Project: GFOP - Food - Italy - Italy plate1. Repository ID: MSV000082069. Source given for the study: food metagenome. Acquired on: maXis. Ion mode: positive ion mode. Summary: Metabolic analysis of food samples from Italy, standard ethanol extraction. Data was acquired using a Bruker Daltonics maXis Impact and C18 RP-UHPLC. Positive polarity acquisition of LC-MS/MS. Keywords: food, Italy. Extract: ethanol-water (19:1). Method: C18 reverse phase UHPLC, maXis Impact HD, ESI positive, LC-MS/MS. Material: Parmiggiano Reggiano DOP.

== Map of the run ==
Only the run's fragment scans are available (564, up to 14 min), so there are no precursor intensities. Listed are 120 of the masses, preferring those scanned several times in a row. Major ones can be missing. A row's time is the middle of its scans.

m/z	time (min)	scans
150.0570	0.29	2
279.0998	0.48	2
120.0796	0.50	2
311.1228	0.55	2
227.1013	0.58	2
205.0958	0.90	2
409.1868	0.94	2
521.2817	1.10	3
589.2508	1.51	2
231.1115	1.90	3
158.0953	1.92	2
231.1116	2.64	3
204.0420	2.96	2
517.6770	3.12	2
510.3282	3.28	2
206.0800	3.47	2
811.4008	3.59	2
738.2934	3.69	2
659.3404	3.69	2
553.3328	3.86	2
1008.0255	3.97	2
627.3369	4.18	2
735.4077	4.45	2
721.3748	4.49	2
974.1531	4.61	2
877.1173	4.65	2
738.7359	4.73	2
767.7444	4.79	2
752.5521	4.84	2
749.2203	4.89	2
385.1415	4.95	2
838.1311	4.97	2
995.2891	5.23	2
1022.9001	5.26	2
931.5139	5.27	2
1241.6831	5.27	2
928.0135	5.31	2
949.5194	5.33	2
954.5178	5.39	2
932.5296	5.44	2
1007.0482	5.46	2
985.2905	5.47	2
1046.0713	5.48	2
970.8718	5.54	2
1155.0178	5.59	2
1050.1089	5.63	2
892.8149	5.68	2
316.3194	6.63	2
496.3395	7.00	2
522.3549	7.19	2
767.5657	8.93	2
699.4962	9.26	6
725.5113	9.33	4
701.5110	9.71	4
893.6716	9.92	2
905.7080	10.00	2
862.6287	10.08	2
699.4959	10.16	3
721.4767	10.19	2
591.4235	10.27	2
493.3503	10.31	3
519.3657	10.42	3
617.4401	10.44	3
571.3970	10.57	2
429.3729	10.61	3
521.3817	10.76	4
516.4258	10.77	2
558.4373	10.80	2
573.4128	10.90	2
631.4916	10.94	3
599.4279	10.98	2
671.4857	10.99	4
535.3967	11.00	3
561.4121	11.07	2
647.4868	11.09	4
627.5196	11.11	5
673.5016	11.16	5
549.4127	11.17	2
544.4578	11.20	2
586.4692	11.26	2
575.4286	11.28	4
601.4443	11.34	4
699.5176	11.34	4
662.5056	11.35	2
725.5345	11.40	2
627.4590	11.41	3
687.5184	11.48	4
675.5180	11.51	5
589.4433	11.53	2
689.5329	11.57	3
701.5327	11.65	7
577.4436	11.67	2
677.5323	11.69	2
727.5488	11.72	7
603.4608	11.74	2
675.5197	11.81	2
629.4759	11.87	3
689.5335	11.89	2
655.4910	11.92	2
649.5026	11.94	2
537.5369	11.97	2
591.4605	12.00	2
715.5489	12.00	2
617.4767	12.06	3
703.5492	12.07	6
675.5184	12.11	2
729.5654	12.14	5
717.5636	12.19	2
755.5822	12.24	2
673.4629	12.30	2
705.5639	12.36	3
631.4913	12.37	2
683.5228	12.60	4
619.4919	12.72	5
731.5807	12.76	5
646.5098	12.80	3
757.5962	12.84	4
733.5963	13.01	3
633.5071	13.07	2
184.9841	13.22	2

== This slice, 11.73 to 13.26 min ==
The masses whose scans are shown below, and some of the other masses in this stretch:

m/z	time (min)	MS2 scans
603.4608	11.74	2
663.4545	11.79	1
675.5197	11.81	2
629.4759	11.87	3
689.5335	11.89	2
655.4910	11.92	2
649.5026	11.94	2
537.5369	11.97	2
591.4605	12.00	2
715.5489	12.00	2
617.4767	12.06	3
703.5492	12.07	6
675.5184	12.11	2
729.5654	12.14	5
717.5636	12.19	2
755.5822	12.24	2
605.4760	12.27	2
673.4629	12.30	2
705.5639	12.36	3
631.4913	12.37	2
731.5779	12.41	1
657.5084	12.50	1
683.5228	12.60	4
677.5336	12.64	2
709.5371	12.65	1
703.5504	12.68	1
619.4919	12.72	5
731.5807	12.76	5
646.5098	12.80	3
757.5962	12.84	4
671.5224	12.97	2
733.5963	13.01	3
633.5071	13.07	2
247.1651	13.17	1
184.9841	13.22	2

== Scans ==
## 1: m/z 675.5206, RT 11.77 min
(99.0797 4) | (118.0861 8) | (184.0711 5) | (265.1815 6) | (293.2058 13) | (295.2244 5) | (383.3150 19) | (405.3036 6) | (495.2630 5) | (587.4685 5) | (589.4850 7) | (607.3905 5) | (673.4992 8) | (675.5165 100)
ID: Ion formula probably C39H72NaO7+. A better scan would help confirm this.

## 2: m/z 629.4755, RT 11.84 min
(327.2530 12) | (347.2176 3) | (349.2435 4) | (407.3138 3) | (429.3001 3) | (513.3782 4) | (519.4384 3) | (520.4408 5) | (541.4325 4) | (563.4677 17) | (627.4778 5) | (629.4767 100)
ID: Ion formula probably C37H66NaO6+.
Peaks: m/z 629.4767 precursor; m/z 563.4677 C35H63O5+ loss of C2H3NaO; m/z 407.3138 C25H43O4+; m/z 327.2530 C19H35O4+

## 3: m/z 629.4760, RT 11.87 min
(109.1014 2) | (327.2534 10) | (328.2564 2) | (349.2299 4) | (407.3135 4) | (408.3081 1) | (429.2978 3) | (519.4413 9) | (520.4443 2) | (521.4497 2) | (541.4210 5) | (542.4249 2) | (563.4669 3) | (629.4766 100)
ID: The ion is C37H66NaO6+. Estimated probability 0.95.
Peaks: m/z 629.4766 precursor; m/z 563.4669 C35H63O5+ loss of C2H3NaO; m/z 519.4413 C33H59O4+ loss of C4H7NaO2; m/z 429.2978 C25H42NaO4+; m/z 349.2299 C19H34NaO4+; m/z 109.1014 C8H13+

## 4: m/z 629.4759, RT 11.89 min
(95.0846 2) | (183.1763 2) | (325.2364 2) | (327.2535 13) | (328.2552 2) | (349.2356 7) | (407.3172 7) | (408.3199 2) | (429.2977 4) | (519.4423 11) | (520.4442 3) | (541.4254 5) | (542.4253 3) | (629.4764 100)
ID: The ion is C37H66NaO6+.

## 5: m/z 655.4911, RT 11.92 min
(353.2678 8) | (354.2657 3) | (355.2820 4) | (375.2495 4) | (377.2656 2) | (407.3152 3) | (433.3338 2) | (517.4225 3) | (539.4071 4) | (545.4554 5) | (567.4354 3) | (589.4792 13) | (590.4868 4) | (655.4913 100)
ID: Ion formula probably C39H68NaO6+. A better scan would help confirm this. Estimated probability 0.68.
Peaks: m/z 655.4913 precursor; m/z 545.4554 C35H61O4+ loss of C4H7NaO2; m/z 539.4071 C33H56NaO4+ loss of C6H12O2; m/z 407.3152 C25H43O4+; m/z 353.2678 C21H37O4+

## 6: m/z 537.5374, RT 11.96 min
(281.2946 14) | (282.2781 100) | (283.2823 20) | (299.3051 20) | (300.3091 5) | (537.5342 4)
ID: Tentatively N-[2-(hexadecanoylamino)ethyl]hexadecanamide, CCCCCCCCCCCCCCCC(=O)NCCNC(=O)CCCCCCCCCCCCCCC or a related isomer (C34H68N2O2, [M+H]+). Estimated probability 0.68.
Peaks: m/z 537.5342 precursor; m/z 299.3051 C18H39N2O+; m/z 282.2781 C18H36NO+; m/z 281.2946 C18H37N2+

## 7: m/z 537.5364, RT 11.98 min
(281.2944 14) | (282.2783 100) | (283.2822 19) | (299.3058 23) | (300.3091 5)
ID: Tentatively N-[2-(hexadecanoylamino)ethyl]hexadecanamide, CCCCCCCCCCCCCCCC(=O)NCCNC(=O)CCCCCCCCCCCCCCC or a related isomer (C34H68N2O2, [M+H]+). Estimated probability 0.68.
Peaks: m/z 299.3058 C18H39N2O+; m/z 282.2783 C18H36NO+; m/z 281.2944 C18H37N2+

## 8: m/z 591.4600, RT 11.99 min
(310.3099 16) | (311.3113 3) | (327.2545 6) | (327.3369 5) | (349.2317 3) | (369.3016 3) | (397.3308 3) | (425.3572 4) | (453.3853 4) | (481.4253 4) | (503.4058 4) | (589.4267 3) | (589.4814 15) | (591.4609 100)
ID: The ion is C34H64NaO6+.

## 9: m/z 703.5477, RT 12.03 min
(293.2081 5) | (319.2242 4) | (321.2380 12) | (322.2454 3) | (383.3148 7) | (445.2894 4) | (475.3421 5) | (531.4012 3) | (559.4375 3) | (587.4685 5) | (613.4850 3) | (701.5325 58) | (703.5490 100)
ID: Ion formula probably C41H76NaO7+.

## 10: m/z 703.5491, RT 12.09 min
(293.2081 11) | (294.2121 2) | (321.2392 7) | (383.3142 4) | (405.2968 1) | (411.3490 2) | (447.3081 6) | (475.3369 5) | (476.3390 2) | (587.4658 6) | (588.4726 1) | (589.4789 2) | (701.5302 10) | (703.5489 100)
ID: Ion formula probably C41H76NaO7+.
Peaks: m/z 703.5489 precursor; m/z 475.3369 C27H48NaO5+; m/z 447.3081 C25H44NaO5+; m/z 383.3142 C23H43O4+

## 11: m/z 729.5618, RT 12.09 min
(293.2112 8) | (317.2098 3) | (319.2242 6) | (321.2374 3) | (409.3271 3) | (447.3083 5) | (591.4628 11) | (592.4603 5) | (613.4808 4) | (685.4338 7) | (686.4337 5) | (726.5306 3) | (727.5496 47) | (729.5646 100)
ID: Ion formula probably C43H78NaO7+. A better scan would help confirm this.

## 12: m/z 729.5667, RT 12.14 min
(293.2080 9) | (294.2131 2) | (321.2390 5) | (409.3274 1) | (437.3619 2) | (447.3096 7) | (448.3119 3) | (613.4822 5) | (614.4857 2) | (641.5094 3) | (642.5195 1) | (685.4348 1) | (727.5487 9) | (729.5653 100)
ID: Ion formula probably C43H78NaO7+. A better scan would help confirm this. Estimated probability 0.80.
Peaks: m/z 729.5653 precursor; m/z 447.3096 C27H43O5+; m/z 437.3619 C27H49O4+

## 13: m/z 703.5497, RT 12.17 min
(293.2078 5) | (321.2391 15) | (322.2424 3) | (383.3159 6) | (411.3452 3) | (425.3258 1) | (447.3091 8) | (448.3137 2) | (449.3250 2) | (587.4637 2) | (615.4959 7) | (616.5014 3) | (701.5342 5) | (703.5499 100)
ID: Ion formula probably C41H76NaO7+.
Peaks: m/z 703.5499 precursor; m/z 587.4637 C35H64NaO5+ loss of C6H12O2; m/z 449.3250 C27H45O5+; m/z 425.3258 C25H45O5+; m/z 411.3452 C25H47O4+; m/z 383.3159 C23H43O4+

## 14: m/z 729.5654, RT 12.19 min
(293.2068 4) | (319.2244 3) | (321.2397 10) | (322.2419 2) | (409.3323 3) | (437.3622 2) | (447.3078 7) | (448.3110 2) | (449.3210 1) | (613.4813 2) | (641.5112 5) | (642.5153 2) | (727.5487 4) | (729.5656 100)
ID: Ion formula probably C43H78NaO7+.
Peaks: m/z 729.5656 precursor; m/z 437.3622 C27H49O4+

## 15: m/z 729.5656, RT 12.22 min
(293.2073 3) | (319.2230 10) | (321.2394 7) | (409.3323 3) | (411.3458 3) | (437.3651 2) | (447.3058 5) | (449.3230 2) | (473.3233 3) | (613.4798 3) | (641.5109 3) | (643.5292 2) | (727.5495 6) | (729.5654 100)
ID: Ion formula probably C43H78NaO7+.
Peaks: m/z 729.5654 precursor; m/z 643.5292 C41H71O5+; m/z 613.4798 C37H66NaO5+ loss of C6H12O2; m/z 473.3233 C27H46NaO5+; m/z 411.3458 C25H47O4+

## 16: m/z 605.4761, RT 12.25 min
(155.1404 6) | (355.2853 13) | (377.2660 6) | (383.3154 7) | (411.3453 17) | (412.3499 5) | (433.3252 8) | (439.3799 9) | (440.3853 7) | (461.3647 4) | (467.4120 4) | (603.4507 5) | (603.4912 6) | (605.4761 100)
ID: Ion formula probably C35H66NaO6+.
Peaks: m/z 605.4761 precursor; m/z 433.3252 C25H46NaO4+ loss of C10H20O2; m/z 411.3453 C25H47O4+ loss of C10H19NaO2; m/z 383.3154 C23H43O4+; m/z 377.2660 C21H38NaO4+; m/z 155.1404 C10H19O+

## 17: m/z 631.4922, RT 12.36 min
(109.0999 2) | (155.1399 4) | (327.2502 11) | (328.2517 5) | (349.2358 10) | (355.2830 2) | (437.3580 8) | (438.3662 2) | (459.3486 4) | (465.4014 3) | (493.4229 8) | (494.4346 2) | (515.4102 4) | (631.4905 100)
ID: Ion formula probably C37H68NaO6+.
Peaks: m/z 631.4905 precursor; m/z 465.4014 C31H54NaO+ loss of C6H14O5; m/z 355.2830 C21H39O4+; m/z 349.2358 C21H33O4+; m/z 109.0999 C8H13+

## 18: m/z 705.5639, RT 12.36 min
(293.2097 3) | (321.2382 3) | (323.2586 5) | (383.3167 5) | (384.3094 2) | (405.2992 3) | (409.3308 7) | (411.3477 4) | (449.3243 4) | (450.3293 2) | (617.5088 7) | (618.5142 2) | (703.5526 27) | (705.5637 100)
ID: Ion formula probably C41H78NaO7+.

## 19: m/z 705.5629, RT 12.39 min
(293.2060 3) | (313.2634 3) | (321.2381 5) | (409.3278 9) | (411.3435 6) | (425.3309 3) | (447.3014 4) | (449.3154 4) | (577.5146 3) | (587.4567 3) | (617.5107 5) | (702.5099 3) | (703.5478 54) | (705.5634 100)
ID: Ion formula probably C41H78NaO7+. A better scan would help confirm this.

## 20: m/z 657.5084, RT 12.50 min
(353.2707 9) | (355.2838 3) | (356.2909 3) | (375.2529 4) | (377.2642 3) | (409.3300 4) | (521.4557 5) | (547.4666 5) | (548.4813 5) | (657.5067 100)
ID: Ion formula probably C39H70NaO6+. A better scan would help confirm this. Estimated probability 0.80.
Peaks: m/z 657.5067 precursor; m/z 521.4557 C33H61O4+ loss of C6H9NaO2; m/z 409.3300 C25H45O4+; m/z 375.2529 C23H35O4+; m/z 355.2838 C21H39O4+

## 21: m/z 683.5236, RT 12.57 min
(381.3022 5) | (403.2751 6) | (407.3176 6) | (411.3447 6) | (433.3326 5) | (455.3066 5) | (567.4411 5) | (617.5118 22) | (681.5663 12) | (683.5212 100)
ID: Ion formula probably C41H72NaO6+.
Peaks: m/z 683.5212 precursor; m/z 455.3066 C27H44NaO4+; m/z 403.2751 C23H40NaO4+

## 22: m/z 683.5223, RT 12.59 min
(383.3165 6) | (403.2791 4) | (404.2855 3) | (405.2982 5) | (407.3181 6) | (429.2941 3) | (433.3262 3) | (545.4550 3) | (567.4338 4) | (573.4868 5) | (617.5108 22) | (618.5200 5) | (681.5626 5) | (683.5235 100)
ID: Ion formula probably C41H72NaO6+.
Peaks: m/z 683.5235 precursor; m/z 573.4868 C37H65O4+ loss of C4H7NaO2; m/z 567.4338 C35H60NaO4+ loss of C6H12O2; m/z 545.4550 C35H61O4+ loss of C6H11NaO2; m/z 405.2982 C25H41O4+

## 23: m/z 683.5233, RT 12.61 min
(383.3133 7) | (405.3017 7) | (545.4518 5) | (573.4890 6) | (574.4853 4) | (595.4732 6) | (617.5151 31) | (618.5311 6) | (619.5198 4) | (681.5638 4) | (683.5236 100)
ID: Ion formula probably C41H72NaO6+. A better scan would help confirm this.

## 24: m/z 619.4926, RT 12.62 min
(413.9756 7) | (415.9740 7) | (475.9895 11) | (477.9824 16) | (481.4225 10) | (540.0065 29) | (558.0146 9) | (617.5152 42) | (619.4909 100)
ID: The ion is C36H68NaO6+. A better scan would help confirm this.

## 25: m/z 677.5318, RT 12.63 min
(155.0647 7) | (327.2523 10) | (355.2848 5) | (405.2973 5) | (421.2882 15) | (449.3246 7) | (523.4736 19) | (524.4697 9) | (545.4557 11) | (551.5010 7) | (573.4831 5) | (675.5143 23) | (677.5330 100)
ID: Ion formula probably C39H74NaO7+.

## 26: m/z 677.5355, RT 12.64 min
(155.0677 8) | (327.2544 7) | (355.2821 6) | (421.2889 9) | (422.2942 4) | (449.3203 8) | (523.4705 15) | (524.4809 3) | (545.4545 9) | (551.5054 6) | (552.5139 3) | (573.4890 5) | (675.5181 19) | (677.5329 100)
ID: Ion formula probably C39H74NaO7+. Estimated probability 0.80.
Peaks: m/z 677.5329 precursor; m/z 545.4545 C33H62NaO4+ loss of C6H12O3; m/z 523.4705 C33H63O4+ loss of C6H11NaO3; m/z 449.3203 C25H46NaO5+; m/z 421.2889 C23H42NaO5+

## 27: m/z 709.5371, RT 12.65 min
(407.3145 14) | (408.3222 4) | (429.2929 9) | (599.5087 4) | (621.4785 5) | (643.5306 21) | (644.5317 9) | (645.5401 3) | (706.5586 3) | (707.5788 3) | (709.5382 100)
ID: The ion is C43H74NaO6+. Estimated probability 0.91. Likely class: Glycerolipids.
Peaks: m/z 709.5382 precursor; m/z 599.5087 C41H68NaO+ loss of C2H6O5; m/z 407.3145 C25H43O4+

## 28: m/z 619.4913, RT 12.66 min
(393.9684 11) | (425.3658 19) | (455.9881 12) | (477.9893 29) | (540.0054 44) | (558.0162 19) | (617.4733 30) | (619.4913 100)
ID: The ion is C36H68NaO6+. A better scan would help confirm this.

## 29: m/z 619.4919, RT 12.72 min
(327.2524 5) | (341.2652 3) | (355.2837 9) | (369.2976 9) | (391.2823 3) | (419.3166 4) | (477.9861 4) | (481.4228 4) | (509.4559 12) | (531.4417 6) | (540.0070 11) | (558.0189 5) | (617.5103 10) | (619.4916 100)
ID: C36H68NaO6+; most likely C36H68O6 as [M+Na]+. No structure assigned. Estimated probability 0.97.
Peaks: m/z 619.4916 precursor; m/z 509.4559 C32H61O4+ loss of C4H7NaO2; m/z 391.2823 C22H40NaO4+; m/z 355.2837 C21H39O4+; m/z 327.2524 C19H35O4+

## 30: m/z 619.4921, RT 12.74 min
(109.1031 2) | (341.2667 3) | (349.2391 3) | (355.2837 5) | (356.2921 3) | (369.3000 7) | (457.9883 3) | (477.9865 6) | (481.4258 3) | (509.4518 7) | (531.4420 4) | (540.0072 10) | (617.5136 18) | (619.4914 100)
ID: The ion is C36H68NaO6+. A better scan would help confirm this.

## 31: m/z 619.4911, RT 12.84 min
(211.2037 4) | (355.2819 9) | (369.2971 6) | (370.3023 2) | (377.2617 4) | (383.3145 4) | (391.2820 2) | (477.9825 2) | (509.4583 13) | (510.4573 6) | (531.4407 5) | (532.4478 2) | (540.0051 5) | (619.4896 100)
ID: The ion is C36H68NaO6+. Estimated probability 0.99.
Peaks: m/z 619.4896 precursor; m/z 531.4407 C34H59O4+; m/z 391.2820 C22H40NaO4+; m/z 383.3145 C23H43O4+; m/z 377.2617 C21H38NaO4+; m/z 211.2037 C14H27O+

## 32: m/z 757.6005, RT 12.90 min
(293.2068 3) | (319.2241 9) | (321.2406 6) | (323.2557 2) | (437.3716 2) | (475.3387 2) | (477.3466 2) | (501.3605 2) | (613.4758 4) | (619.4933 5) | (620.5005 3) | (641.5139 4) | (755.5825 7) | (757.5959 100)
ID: Ion formula probably C45H82NaO7+.
Peaks: m/z 757.5959 precursor; m/z 619.4933 C38H67O6+ loss of C7H15NaO; m/z 613.4758 C37H66NaO5+ loss of C8H16O2; m/z 437.3716 C29H50NaO+; m/z 321.2406 C20H33O3+

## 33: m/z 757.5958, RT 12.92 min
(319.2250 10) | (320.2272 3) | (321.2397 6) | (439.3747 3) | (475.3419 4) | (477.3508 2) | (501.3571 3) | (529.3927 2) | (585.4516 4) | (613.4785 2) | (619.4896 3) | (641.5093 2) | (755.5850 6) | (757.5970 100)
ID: Ion formula probably C45H82NaO7+.
Peaks: m/z 757.5970 precursor; m/z 641.5093 C39H70NaO5+ loss of C6H12O2; m/z 613.4785 C37H66NaO5+ loss of C8H16O2; m/z 475.3419 C29H47O5+; m/z 319.2250 C20H31O3+

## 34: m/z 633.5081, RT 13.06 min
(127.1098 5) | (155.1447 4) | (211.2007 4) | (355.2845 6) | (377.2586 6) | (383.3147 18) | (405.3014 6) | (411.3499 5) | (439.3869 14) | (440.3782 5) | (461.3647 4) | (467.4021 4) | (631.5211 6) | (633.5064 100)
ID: C37H70NaO6+; most likely C37H70O6 as [M+Na]+. No structure assigned. Estimated probability 0.83. Likely class: Glycerolipids. A better scan would help confirm this.
Peaks: m/z 633.5064 precursor; m/z 439.3869 C29H52NaO+ loss of C8H18O5; m/z 383.3147 C23H43O4+; m/z 355.2845 C21H39O4+; m/z 127.1098 C8H15O+

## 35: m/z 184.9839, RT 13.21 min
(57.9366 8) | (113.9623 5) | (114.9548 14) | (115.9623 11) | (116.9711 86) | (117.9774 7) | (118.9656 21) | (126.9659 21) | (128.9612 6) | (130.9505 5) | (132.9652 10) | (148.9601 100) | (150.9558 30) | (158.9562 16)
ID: Reads as inorganic or metal-containing ion. Estimated probability 0.80.

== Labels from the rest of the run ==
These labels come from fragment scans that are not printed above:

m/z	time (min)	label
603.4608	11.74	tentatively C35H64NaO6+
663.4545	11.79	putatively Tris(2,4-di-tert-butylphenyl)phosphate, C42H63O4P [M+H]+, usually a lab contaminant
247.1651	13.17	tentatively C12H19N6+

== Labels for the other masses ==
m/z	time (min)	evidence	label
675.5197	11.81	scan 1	tentatively C39H72NaO7+
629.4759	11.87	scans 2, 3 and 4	tentatively C37H66NaO6+
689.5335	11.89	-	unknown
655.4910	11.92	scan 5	tentatively C39H68NaO6+
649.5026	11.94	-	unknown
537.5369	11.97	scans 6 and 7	tentatively N-[2-(hexadecanoylamino)ethyl]hexadecanamide or an isomer, C34H68N2O2 [M+H]+, usually a lab contaminant
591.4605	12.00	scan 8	probably C34H64NaO6+
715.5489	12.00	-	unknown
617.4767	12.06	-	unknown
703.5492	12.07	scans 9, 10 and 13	tentatively C41H76NaO7+
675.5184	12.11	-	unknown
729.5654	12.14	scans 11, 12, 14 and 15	tentatively C43H78NaO7+
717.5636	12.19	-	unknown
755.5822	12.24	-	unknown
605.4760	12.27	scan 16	tentatively C35H66NaO6+
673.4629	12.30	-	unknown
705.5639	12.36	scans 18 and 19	tentatively C41H78NaO7+
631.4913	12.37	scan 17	tentatively C37H68NaO6+
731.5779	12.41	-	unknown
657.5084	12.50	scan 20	tentatively C39H70NaO6+
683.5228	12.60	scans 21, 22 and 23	tentatively C41H72NaO6+
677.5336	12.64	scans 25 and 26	tentatively C39H74NaO7+
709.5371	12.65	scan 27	C43H74NaO6+
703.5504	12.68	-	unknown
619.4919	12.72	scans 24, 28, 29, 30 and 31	probably C36H68O6 [M+Na]+
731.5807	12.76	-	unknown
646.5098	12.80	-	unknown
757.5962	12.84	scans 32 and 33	tentatively C45H82NaO7+
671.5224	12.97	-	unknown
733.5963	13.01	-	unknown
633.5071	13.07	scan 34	probably C37H70O6 [M+Na]+
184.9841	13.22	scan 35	probably an inorganic or metal-containing ion